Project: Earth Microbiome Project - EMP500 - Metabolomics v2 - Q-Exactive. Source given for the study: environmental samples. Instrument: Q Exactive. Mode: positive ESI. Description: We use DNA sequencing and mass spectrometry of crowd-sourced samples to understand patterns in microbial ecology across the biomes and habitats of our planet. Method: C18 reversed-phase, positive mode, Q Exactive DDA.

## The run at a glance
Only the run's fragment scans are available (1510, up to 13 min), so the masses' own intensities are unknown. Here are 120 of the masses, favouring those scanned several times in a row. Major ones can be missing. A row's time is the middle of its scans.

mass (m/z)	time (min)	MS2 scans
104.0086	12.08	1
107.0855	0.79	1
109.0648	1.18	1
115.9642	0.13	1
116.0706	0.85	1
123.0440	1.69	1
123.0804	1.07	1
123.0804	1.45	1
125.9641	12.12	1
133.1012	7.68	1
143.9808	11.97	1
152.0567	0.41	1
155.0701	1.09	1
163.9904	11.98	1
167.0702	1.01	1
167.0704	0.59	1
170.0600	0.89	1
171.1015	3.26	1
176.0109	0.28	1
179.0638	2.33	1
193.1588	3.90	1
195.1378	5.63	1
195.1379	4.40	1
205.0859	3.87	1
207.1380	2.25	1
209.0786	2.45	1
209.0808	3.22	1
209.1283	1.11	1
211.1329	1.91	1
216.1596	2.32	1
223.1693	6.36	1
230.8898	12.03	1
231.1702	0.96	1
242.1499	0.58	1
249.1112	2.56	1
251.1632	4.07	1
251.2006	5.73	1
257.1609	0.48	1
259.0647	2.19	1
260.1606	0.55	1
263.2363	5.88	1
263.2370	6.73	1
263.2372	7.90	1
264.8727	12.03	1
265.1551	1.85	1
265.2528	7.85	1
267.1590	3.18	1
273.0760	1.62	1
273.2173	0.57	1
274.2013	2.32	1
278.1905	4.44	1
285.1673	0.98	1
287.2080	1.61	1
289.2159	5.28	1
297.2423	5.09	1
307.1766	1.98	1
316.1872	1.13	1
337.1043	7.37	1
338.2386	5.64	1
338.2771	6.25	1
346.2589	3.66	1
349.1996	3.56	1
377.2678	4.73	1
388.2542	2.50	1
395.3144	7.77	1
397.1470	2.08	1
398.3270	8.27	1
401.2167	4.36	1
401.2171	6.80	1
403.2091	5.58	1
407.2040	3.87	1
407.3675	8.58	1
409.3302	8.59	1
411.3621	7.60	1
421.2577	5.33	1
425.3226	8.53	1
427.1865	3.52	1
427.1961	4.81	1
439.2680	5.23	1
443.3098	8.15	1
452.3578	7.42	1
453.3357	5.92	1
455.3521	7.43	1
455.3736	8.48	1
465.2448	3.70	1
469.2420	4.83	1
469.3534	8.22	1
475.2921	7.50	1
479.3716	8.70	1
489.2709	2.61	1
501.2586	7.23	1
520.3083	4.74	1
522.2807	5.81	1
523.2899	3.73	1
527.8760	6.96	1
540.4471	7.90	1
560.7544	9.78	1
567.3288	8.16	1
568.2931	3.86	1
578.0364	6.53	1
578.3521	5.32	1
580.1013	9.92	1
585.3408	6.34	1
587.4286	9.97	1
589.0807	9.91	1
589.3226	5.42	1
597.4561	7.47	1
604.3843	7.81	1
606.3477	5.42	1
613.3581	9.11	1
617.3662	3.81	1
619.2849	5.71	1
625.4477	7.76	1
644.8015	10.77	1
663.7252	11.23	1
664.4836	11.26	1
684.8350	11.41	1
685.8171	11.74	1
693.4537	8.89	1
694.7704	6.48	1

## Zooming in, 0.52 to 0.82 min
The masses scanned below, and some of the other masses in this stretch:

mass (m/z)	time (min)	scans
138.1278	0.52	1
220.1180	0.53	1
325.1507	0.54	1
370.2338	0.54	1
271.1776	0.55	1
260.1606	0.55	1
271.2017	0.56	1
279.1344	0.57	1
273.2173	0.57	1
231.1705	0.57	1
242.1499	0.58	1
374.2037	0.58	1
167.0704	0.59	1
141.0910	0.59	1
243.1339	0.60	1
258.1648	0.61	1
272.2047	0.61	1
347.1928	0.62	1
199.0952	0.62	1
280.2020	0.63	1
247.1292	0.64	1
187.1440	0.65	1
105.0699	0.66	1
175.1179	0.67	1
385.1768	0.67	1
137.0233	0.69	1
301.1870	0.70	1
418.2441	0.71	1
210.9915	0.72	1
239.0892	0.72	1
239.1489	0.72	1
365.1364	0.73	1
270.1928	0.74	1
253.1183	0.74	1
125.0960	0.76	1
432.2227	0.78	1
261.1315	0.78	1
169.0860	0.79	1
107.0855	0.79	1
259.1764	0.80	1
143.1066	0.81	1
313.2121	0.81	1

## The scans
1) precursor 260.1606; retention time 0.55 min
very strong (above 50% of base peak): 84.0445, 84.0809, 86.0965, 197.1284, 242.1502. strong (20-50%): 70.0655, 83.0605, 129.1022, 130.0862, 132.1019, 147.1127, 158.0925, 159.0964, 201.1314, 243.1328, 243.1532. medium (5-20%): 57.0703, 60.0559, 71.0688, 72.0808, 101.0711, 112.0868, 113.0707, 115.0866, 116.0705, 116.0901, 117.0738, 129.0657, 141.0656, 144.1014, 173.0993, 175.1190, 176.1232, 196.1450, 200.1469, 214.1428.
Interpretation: Likely formula C11H21N3O4 ([M+H]+, ion C11H22N3O4+).
Annotated peaks:
- 57.0703 = C4H9+
- 70.0655 = C4H8N+ (C7H14N2O4 lost)
- 72.0808 = C4H10N+ (C7H12N2O4 lost)
- 83.0605 = C4H7N2+ (C7H15NO4 lost)
- 84.0445 = C4H6NO+ (C7H16N2O3 lost)
- 84.0809 = C5H10N+ (C6H12N2O4 lost)
- 86.0965 = C5H12N+ (C6H10N2O4 lost)
- 101.0711 = C4H9N2O+ (C7H13NO3 lost)
- 112.0868 = C5H10N3+ (C6H12O4 lost)
- 113.0707 = C5H9N2O+ (C6H13NO3 lost)
- 115.0866 = C5H11N2O+ (C6H11NO3 lost)
- 116.0705 = C5H10NO2+ (C6H12N2O2 lost)
- 129.0657 = C5H9N2O2+ (C6H13NO2 lost)
- 129.1022 = C6H13N2O+ (C5H9NO3 lost)
- 130.0862 = C6H12NO2+ (C5H10N2O2 lost)
- 132.1019 = C6H14NO2+ (C5H8N2O2 lost)
- 141.0656 = C6H9N2O2+ (C5H13NO2 lost)
- 144.1014 = C7H14NO2+ (C4H8N2O2 lost)
- 147.1127 = C6H15N2O2+ (C5H7NO2 lost)
- 158.0925 = C6H12N3O2+ (C5H10O2 lost)
- 196.1450 = C10H18N3O+ (CH2O2 + H2O lost)
- 197.1284 = C10H17N2O2+ (CH5NO2 lost)
- 242.1502 = C11H20N3O3+ (H2O lost)

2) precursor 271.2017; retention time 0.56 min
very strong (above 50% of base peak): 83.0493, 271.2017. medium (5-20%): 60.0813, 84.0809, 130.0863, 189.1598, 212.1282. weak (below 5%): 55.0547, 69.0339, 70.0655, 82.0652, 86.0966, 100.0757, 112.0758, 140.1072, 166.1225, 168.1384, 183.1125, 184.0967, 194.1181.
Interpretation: Ion formula probably C14H27N2O3+.
Annotated peaks:
- 55.0547 = C4H7+
- 60.0813 = C3H10N+
- 70.0655 = C4H8N+
- 83.0493 = C5H7O+ (C9H20N2O2 lost)
- 84.0809 = C5H10N+ (C9H17NO3 lost)
- 86.0966 = C5H12N+ (C9H15NO3 lost)
- 130.0863 = C6H12NO2+ (C8H15NO lost)
- 166.1225 = C10H16NO+ (C4H11NO2 lost)
- 168.1384 = C10H18NO+ (C4H9NO2 lost)
- 184.0967 = C9H14NO3+ (C5H13N lost)
- 189.1598 = C9H21N2O2+ (C5H6O lost)
- 212.1282 = C11H18NO3+ (C3H9N lost)
- 271.2017 = C14H27N2O3+ precursor

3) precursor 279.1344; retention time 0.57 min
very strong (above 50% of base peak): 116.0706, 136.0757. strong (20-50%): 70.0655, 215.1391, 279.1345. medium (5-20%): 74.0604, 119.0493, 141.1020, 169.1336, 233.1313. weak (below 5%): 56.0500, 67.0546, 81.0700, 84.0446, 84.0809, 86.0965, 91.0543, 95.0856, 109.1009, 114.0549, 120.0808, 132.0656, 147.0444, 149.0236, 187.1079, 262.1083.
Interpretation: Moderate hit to tyrosyl-proline, C(=O)(O)C1CCCN1C(=O)C(N)Cc1ccc(O)cc1; C14H18N2O4 as [M+H]+. The formula is firmer than the structure.
Annotated peaks:
- 70.0655 = C4H8N+
- 84.0446 = C4H6NO+ (C10H13NO3 lost)
- 84.0809 = C5H10N+ (C9H9NO4 lost)
- 86.0965 = C5H12N+ (C9H7NO4 lost)
- 91.0543 = C7H7+ (C7H12N2O4 lost)
- 114.0549 = C5H8NO2+ (C9H11NO2 lost)
- 116.0706 = C5H10NO2+ (C9H9NO2 lost)
- 119.0493 = C8H7O+ (C6H12N2O3 lost)
- 120.0808 = C8H10N+ (C6H9NO4 lost)
- 136.0757 = C8H10NO+ (C6H9NO3 lost)
- 147.0444 = C9H7O2+ (C5H12N2O2 lost)
- 149.0236 = C8H5O3+ (C6H14N2O lost)
- 262.1083 = C14H16NO4+ (NH3 lost)
- 279.1345 = C14H19N2O4+ precursor

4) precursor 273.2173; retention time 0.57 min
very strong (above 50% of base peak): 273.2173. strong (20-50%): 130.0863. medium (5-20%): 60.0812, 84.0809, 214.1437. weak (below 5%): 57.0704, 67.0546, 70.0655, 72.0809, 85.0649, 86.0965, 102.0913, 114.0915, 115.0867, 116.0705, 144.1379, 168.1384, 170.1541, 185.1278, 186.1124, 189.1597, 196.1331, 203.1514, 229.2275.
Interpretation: The ion is C14H29N2O3+.
Annotated peaks:
- 57.0704 = C4H9+
- 60.0812 = C3H10N+
- 70.0655 = C4H8N+
- 84.0809 = C5H10N+ (C9H19NO3 lost)
- 85.0649 = C5H9O+ (C9H20N2O2 lost)
- 86.0965 = C5H12N+ (C9H17NO3 lost)
- 102.0913 = C5H12NO+ (C9H17NO2 lost)
- 116.0705 = C5H10NO2+ (C9H19NO lost)
- 130.0863 = C6H12NO2+ (C8H17NO lost)
- 168.1384 = C10H18NO+ (C4H11NO2 lost)
- 170.1541 = C10H20NO+ (C4H9NO2 lost)
- 186.1124 = C9H16NO3+ (C5H13N lost)
- 189.1597 = C9H21N2O2+ (C5H8O lost)
- 196.1331 = C11H18NO2+
- 214.1437 = C11H20NO3+ (C3H9N lost)
- 273.2173 = C14H29N2O3+ precursor

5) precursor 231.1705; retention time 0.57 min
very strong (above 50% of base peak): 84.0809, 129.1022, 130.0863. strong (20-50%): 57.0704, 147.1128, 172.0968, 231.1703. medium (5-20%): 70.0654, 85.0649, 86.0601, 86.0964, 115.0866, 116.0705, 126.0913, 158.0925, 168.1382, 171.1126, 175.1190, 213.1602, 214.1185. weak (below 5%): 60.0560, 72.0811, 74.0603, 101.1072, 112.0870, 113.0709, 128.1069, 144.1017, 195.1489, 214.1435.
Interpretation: Likely formula C11H22N2O3 ([M+H]+, ion C11H23N2O3+).
Possible structures for C11H22N2O3 [M+H]+ (probability):
- 6-amino-2-(3-methylbutanoylamino)hexanoic acid, CC(C)CC(=O)NC(CCCCN)C(=O)O (12%)
- Lys-C5:0, CCCCC(=O)NC(CCCCN)C(=O)O (in silico) (12%)
- 2-amino-6-(pentanoylamino)hexanoic acid, CCCCC(=O)NCCCCC(N)C(=O)O (in silico) (3%)
- something else (73%)
Annotated peaks:
- 57.0704 = C4H9+ (C7H14N2O3 lost)
- 70.0654 = C4H8N+ (C7H15NO3 lost)
- 84.0809 = C5H10N+ (C6H13NO3 lost)
- 85.0649 = C5H9O+ (C6H14N2O2 lost)
- 86.0601 = C4H8NO+ (C7H15NO2 lost)
- 86.0964 = C5H12N+ (C6H11NO3 lost)
- 113.0709 = C5H9N2O+ (C6H14O2 lost)
- 115.0866 = C5H11N2O+ (C6H12O2 lost)
- 116.0705 = C5H10NO2+ (C6H13NO lost)
- 126.0913 = C7H12NO+ (C4H11NO2 lost)
- 129.1022 = C6H13N2O+ (C5H10O2 lost)
- 130.0863 = C6H12NO2+ (C5H11NO lost)
- 144.1017 = C7H14NO2+ (C4H9NO lost)
- 147.1128 = C6H15N2O2+ (C5H8O lost)
- 168.1382 = C10H18NO+ (CH5NO2 lost)
- 171.1126 = C8H15N2O2+ (C3H8O lost)
- 172.0968 = C8H14NO3+ (C3H9N lost)
- 195.1489 = C11H19N2O+ (2 H2O lost)
- 213.1602 = C11H21N2O2+ (H2O lost)
- 231.1703 = C11H23N2O3+ precursor

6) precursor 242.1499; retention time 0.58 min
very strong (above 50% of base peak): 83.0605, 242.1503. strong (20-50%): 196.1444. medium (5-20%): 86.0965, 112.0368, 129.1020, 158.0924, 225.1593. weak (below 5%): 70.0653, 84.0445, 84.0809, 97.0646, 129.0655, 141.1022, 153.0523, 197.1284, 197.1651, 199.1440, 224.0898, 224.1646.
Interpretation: Elutes with scan 1, and the two masses fit one molecule, C11H21N3O4, as [M+H]+ there and [M+H-H2O]+ here. So this ion is probably C11H20N3O3+.
Annotated peaks:
- 70.0653 = C4H8N+ (C7H12N2O3 lost)
- 83.0605 = C4H7N2+ (C7H13NO3 lost)
- 86.0965 = C5H12N+ (C6H8N2O3 lost)
- 129.0655 = C5H9N2O2+ (C6H11NO lost)
- 129.1020 = C6H13N2O+ (C5H7NO2 lost)
- 158.0924 = C6H12N3O2+ (C5H8O lost)
- 196.1444 = C10H18N3O+ (CH2O2 lost)
- 242.1503 = C11H20N3O3+ precursor

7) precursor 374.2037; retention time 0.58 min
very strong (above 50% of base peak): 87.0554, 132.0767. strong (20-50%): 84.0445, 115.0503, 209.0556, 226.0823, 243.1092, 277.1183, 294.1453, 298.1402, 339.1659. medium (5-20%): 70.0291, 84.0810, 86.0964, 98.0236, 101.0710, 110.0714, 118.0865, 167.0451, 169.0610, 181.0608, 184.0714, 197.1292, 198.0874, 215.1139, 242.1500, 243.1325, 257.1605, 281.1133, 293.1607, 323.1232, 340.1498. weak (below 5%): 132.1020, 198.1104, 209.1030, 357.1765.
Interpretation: Tentatively Asn-Gln-Ile, CCC(C)C(NC(=O)C(CCC(N)=O)NC(=O)C(N)CC(N)=O)C(=O)O or a related isomer (C15H27N5O6, [M+H]+).
Possible structures for C15H27N5O6 [M+H]+ (probability):
- Asn-Gln-Ile, CCC(C)C(NC(=O)C(CCC(N)=O)NC(=O)C(N)CC(N)=O)C(=O)O (20%)
- Asn-Gln-Leu, CC(C)CC(NC(=O)C(CCC(N)=O)NC(=O)C(N)CC(N)=O)C(=O)O (11%)
- something else (69%)
Annotated peaks:
- 70.0291 = C3H4NO+
- 84.0445 = C4H6NO+
- 84.0810 = C5H10N+
- 86.0964 = C5H12N+
- 87.0554 = C3H7N2O+
- 98.0236 = C4H4NO2+
- 101.0710 = C4H9N2O+
- 110.0714 = C5H8N3+
- 115.0503 = C4H7N2O2+
- 118.0865 = C5H12NO2+
- 132.0767 = C4H10N3O2+
- 132.1020 = C6H14NO2+
- 167.0451 = C7H7N2O3+
- 169.0610 = C7H9N2O3+
- 181.0608 = C8H9N2O3+ (C7H19N3O3 lost)
- 184.0714 = C7H10N3O3+ (C8H18N2O3 lost)
- 197.1292 = C10H17N2O2+ (C5H11N3O4 lost)
- 198.0874 = C8H12N3O3+ (C7H16N2O3 lost)
- 209.1030 = C9H13N4O2+ (C6H15NO4 lost)
- 215.1139 = C8H15N4O3+ (C7H13NO3 lost)
- 226.0823 = C9H12N3O4+ (C6H16N2O2 lost)
- 242.1500 = C11H20N3O3+ (C4H8N2O3 lost)
- 243.1092 = C9H15N4O4+ (C6H13NO2 lost)
- 257.1605 = C11H21N4O3+ (C4H7NO3 lost)
- 277.1183 = C14H17N2O4+
- 281.1133 = C13H17N2O5+
- 293.1607 = C14H21N4O3+
- 294.1453 = C14H20N3O4+
- 298.1402 = C13H20N3O5+ (C2H8N2O lost)
- 339.1659 = C15H23N4O5+ (H2O + NH3 lost)
- 357.1765 = C15H25N4O6+ (NH3 lost)

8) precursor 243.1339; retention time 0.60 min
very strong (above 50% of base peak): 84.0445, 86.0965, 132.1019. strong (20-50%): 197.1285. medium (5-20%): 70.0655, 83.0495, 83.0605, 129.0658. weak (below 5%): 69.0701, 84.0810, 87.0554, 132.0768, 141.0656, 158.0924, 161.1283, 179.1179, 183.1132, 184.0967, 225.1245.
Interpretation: Elutes with scan 1, and together they fit one molecule, C11H21N3O4, as [M+H]+ there and [M+H-NH3]+ here. So this ion is probably C11H19N2O4+.
Annotated peaks:
- 69.0701 = C5H9+ (C6H10N2O4 lost)
- 70.0655 = C4H8N+ (C7H11NO4 lost)
- 84.0445 = C4H6NO+ (C7H13NO3 lost)
- 84.0810 = C5H10N+ (C6H9NO4 lost)
- 86.0965 = C5H12N+ (C6H7NO4 lost)
- 129.0658 = C5H9N2O2+ (C6H10O2 lost)
- 132.1019 = C6H14NO2+ (C5H5NO2 lost)
- 183.1132 = C9H15N2O2+ (C2H4O2 lost)
- 197.1285 = C10H17N2O2+ (CH2O2 lost)

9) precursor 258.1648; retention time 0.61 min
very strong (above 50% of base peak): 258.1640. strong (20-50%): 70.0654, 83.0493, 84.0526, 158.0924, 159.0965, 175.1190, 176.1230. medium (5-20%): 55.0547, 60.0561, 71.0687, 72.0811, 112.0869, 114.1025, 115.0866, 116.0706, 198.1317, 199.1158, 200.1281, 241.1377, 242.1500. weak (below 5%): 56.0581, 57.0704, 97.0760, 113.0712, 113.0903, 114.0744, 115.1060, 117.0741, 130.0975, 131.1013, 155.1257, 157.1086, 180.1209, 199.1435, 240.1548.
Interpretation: Neutral losses: NH3 to 241.1377. Fragments with one fitting formula: 130.0975 C5H12N3O+, 115.0866 C5H11N2O+, 114.1025 C5H12N3+, 113.0712 C5H9N2O+, 112.0869 C5H10N3+, 97.0760 C5H9N2+, 83.0493 C5H7O+, 72.0811 C4H10N+, 70.0654 C4H8N+, 57.0704 C4H9+, 55.0547 C4H7+.

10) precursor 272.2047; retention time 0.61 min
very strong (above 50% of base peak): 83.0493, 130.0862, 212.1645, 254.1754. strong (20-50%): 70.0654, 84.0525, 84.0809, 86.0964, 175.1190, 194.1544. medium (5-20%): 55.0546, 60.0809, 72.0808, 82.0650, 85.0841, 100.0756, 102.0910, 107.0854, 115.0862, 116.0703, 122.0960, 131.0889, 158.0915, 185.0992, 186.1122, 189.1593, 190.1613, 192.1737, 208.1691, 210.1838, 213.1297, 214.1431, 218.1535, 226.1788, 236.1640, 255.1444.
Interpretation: Ion formula probably C14H27N2O3+. The selected precursor is its M+1 isotope peak.

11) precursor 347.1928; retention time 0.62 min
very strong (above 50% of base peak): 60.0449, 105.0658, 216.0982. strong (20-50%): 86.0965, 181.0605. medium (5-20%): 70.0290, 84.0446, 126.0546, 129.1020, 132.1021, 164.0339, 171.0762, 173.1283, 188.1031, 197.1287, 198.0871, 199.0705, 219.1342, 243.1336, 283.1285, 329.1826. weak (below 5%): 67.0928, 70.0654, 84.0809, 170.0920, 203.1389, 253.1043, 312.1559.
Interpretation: Likely formula C14H26N4O6 ([M+H]+, ion C14H27N4O6+). Class: Carboxylic acids and derivatives.
Annotated peaks:
- 60.0449 = C2H6NO+
- 70.0290 = C3H4NO+
- 84.0446 = C4H6NO+
- 84.0809 = C5H10N+
- 86.0965 = C5H12N+
- 105.0658 = C3H9N2O2+
- 126.0546 = C6H8NO2+
- 129.1020 = C6H13N2O+
- 132.1021 = C6H14NO2+
- 164.0339 = C8H6NO3+
- 170.0920 = C7H12N3O2+ (C7H15NO4 lost)
- 171.0762 = C7H11N2O3+ (C7H16N2O3 lost)
- 173.1283 = C8H17N2O2+ (C6H10N2O4 lost)
- 181.0605 = C8H9N2O3+
- 188.1031 = C7H14N3O3+ (C7H13NO3 lost)
- 197.1287 = C10H17N2O2+ (C4H10N2O4 lost)
- 198.0871 = C8H12N3O3+ (C6H15NO3 lost)
- 199.0705 = C8H11N2O4+ (C6H16N2O2 lost)
- 203.1389 = C9H19N2O3+ (C5H8N2O3 lost)
- 216.0982 = C8H14N3O4+ (C6H13NO2 lost)
- 219.1342 = C9H19N2O4+ (C5H8N2O2 lost)
- 243.1336 = C11H19N2O4+ (C3H8N2O2 lost)
- 283.1285 = C13H19N2O5+
- 312.1559 = C14H22N3O5+ (H2O + NH3 lost)
- 329.1826 = C14H25N4O5+ (H2O lost)

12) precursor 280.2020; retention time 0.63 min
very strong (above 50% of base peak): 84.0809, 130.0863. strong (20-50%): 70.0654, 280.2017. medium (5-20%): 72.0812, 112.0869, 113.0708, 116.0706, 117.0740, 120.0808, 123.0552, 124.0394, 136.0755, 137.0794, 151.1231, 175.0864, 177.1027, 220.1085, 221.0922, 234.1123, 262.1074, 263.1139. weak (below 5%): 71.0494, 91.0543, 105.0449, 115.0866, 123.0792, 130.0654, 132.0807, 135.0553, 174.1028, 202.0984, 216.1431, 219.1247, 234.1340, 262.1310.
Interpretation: Ion formula probably C15H26N3O2+.
Annotated peaks:
- 70.0654 = C4H8N+
- 72.0812 = C4H10N+
- 84.0809 = C5H10N+ (C10H16N2O2 lost)
- 112.0869 = C5H10N3+ (C10H16O2 lost)
- 113.0708 = C5H9N2O+ (C10H17NO lost)
- 116.0706 = C5H10NO2+ (C10H16N2 lost)
- 120.0808 = C8H10N+ (C7H16N2O2 lost)
- 123.0552 = C6H7N2O+ (C9H19NO lost)
- 124.0394 = C6H6NO2+ (C9H20N2 lost)
- 130.0863 = C6H12NO2+ (C9H14N2 lost)
- 135.0553 = C7H7N2O+ (C8H19NO lost)
- 136.0755 = C8H10NO+ (C7H16N2O lost)
- 151.1231 = C9H15N2+ (C6H11NO2 lost)
- 177.1027 = C10H13N2O+ (C5H13NO lost)
- 280.2017 = C15H26N3O2+ precursor

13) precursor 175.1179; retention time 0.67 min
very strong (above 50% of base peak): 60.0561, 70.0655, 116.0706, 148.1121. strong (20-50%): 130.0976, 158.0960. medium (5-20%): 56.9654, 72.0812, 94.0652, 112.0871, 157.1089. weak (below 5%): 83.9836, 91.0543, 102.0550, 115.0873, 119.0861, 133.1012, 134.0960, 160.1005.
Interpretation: Neutral losses: CH3NO to 130.0976. Fragments with one fitting formula: 130.0976 C5H12N3O+, 116.0706 C5H10NO2+, 112.0871 C5H10N3+, 72.0812 C4H10N+, 70.0655 C4H8N+.

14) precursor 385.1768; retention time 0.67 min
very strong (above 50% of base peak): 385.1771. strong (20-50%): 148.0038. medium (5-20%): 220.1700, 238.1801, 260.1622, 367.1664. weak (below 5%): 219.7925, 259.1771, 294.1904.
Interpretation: Ion formula probably C16H30N2NaO5S+.
Annotated peaks:
- 220.1700 = C14H22NO+
- 238.1801 = C14H24NO2+ (C2H6NNaO3S lost)
- 259.1771 = C14H24N2NaO+ (C2H6O4S lost)
- 260.1622 = C14H23NNaO2+ (C2H7NO3S lost)
- 367.1664 = C16H28N2NaO4S+ (H2O lost)
- 385.1771 = C16H30N2NaO5S+ precursor

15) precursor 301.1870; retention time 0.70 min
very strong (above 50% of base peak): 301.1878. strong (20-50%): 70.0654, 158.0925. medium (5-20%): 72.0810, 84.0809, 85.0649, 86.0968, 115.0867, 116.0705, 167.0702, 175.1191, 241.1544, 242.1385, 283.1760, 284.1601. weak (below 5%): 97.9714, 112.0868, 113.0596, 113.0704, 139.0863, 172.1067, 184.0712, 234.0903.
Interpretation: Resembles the [M+H]+ spectrum of Arg-C5:0 (CCCCC(=O)NC(CCCNC(=N)N)C(=O)O, m/z 259.1765); the precursor differs by +C2H2O. Likely C13H24N4O4, observed as [M+H]+. The formula is firmer than the structure.
Annotated peaks:
- 70.0654 = C4H8N+
- 72.0810 = C4H10N+
- 84.0809 = C5H10N+
- 85.0649 = C5H9O+
- 112.0868 = C5H10N3+ (C8H15NO4 lost)
- 113.0596 = C6H9O2+ (C7H16N4O2 lost)
- 113.0704 = C5H9N2O+ (C8H16N2O3 lost)
- 115.0867 = C5H11N2O+ (C8H14N2O3 lost)
- 116.0705 = C5H10NO2+ (C8H15N3O2 lost)
- 139.0863 = C7H11N2O+ (C6H14N2O3 lost)
- 158.0925 = C6H12N3O2+ (C7H13NO2 lost)
- 175.1191 = C6H15N4O2+ (C7H10O2 lost)
- 241.1544 = C12H21N2O3+ (CH4N2O lost)
- 242.1385 = C12H20NO4+ (CH5N3 lost)
- 284.1601 = C13H22N3O4+ (NH3 lost)
- 301.1878 = C13H25N4O4+ precursor

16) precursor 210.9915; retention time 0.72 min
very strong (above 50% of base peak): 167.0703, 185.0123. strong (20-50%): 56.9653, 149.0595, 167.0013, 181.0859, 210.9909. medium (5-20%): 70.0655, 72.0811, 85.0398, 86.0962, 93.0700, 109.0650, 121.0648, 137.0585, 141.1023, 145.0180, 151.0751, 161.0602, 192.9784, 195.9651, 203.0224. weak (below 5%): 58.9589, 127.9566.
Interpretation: Neutral losses: CO2 to 167.0013.

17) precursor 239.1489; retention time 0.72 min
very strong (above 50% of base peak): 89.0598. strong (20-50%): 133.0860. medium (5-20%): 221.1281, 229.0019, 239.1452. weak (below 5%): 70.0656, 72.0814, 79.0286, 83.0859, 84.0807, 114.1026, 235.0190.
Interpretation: Likely pentaethylene glycol, OCCOCCOCCOCCOCCO (C10H22O6, [M+H]+).
Possible structures for C10H22O6 [M+H]+ (probability):
- pentaethylene glycol, OCCOCCOCCOCCOCCO (72%)
- something else (28%)
Annotated peaks:
- 89.0598 = C4H9O2+ (C6H14O4 lost)
- 133.0860 = C6H13O3+ (C4H10O3 lost)

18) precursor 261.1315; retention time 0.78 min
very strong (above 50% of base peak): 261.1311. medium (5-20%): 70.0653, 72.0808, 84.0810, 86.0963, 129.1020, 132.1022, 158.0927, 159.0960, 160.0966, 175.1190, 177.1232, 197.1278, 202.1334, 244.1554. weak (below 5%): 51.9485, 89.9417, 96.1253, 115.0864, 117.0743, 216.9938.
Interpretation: Comes out with scan 17, and together they fit one molecule, C10H22O6, as [M+H]+ there and [M+Na]+ here. From this scan alone: Fragments with one fitting formula: 158.0927 C6H12N3O2+, 132.1022 C6H14NO2+, 129.1020 C6H13N2O+, 115.0864 C5H11N2O+, 86.0963 C5H12N+, 84.0810 C5H10N+, 72.0808 C4H10N+, 70.0653 C4H8N+.

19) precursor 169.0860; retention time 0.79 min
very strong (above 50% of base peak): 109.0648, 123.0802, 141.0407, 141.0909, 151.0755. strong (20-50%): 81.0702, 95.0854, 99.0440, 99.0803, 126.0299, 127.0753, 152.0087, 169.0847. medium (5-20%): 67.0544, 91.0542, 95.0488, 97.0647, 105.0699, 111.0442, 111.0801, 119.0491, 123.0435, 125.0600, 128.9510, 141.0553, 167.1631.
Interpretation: Likely formula C9H12O3 ([M+H]+, ion C9H13O3+).
Possible structures for C9H12O3 [M+H]+ (probability):
- Epoxyoxophorone, CC1(C)CC(=O)C2OC2(C)C1=O (19%)
- 4-methoxy-3-methyl-2-[(E)-prop-1-enyl]-2H-furan-5-one, CC=CC1OC(=O)C(OC)=C1C (7%)
- something else (74%)
Annotated peaks:
- 67.0544 = C5H7+ (C4H6O3 lost)
- 81.0702 = C6H9+ (C3H4O3 lost)
- 91.0542 = C7H7+ (C2H6O3 lost)
- 95.0488 = C6H7O+ (C3H6O2 lost)
- 95.0854 = C7H11+ (C2H2O3 lost)
- 97.0647 = C6H9O+ (C3H4O2 lost)
- 99.0440 = C5H7O2+ (C4H6O lost)
- 99.0803 = C6H11O+ (C3H2O2 lost)
- 105.0699 = C8H9+ (CH2O2 + H2O lost)
- 109.0648 = C7H9O+ (C2H4O2 lost)
- 111.0442 = C6H7O2+ (C3H6O lost)
- 111.0801 = C7H11O+ (C2H2O2 lost)
- 119.0491 = C8H7O+
- 123.0435 = C7H7O2+ (C2H6O lost)
- 123.0802 = C8H11O+ (CH2O2 lost)
- 125.0600 = C7H9O2+ (C2H4O lost)
- 127.0753 = C7H11O2+ (C2H2O lost)
- 141.0553 = C7H9O3+ (C2H4 lost)
- 141.0909 = C8H13O2+ (CO lost)
- 151.0755 = C9H11O2+ (H2O lost)
- 169.0847 = C9H13O3+ precursor

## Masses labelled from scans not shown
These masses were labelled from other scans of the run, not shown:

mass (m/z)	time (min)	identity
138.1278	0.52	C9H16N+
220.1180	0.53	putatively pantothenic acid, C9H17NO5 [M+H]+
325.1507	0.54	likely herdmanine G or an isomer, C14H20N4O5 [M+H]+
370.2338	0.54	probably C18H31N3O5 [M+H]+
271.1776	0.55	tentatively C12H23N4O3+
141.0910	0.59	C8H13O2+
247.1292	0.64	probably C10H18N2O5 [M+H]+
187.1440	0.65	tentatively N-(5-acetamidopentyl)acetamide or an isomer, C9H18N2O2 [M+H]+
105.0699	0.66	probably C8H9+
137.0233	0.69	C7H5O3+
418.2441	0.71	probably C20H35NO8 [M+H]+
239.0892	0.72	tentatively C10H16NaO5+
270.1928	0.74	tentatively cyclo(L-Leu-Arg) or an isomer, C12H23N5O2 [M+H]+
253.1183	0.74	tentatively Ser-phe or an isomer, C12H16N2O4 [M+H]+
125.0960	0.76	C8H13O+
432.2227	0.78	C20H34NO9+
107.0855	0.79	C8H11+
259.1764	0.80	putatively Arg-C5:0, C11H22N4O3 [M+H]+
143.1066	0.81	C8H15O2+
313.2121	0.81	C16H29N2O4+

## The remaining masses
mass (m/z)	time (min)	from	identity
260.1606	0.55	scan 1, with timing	probably [M+NH4]+ of the molecule that gives 243.1339 (C11H18N2O4)
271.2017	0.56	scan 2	tentatively C14H27N2O3+
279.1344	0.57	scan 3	tentatively tyrosyl-proline or an isomer, C14H18N2O4 [M+H]+
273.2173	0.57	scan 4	C14H29N2O3+
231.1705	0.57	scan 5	probably C11H22N2O3 [M+H]+
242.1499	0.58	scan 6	C11H20N3O3+
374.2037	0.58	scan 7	tentatively Asn-Gln-Ile or an isomer, C15H27N5O6 [M+H]+
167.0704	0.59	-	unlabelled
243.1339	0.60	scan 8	probably C11H18N2O4 [M+H]+
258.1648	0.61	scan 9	unlabelled
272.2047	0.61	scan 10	perhaps an isotope peak of C14H27N2O3+
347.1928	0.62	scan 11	probably C14H26N4O6 [M+H]+
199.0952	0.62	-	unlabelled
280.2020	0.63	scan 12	tentatively C15H26N3O2+
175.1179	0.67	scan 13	unlabelled
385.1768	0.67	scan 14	tentatively C16H30N2NaO5S+
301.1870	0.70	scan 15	probably C13H24N4O4 [M+H]+
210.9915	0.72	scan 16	unlabelled
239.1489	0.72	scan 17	likely pentaethylene glycol, C10H22O6 [M+H]+, usually a lab contaminant
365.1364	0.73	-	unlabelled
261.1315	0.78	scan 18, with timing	probably [M+Na]+ of the molecule that gives 239.1489 (likely pentaethylene glycol), usually a lab contaminant
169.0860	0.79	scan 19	probably C9H12O3 [M+H]+

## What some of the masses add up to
- At 0.60 min, 2 masses probably come from one molecule, C11H18N2O4: 243.1339 [M+H]+ and 260.1606 [M+NH4]+.
- At 0.72 min, 2 masses probably come from one molecule, likely pentaethylene glycol (C10H22O6), usually a lab contaminant: 239.1489 [M+H]+ and 261.1315 [M+Na]+.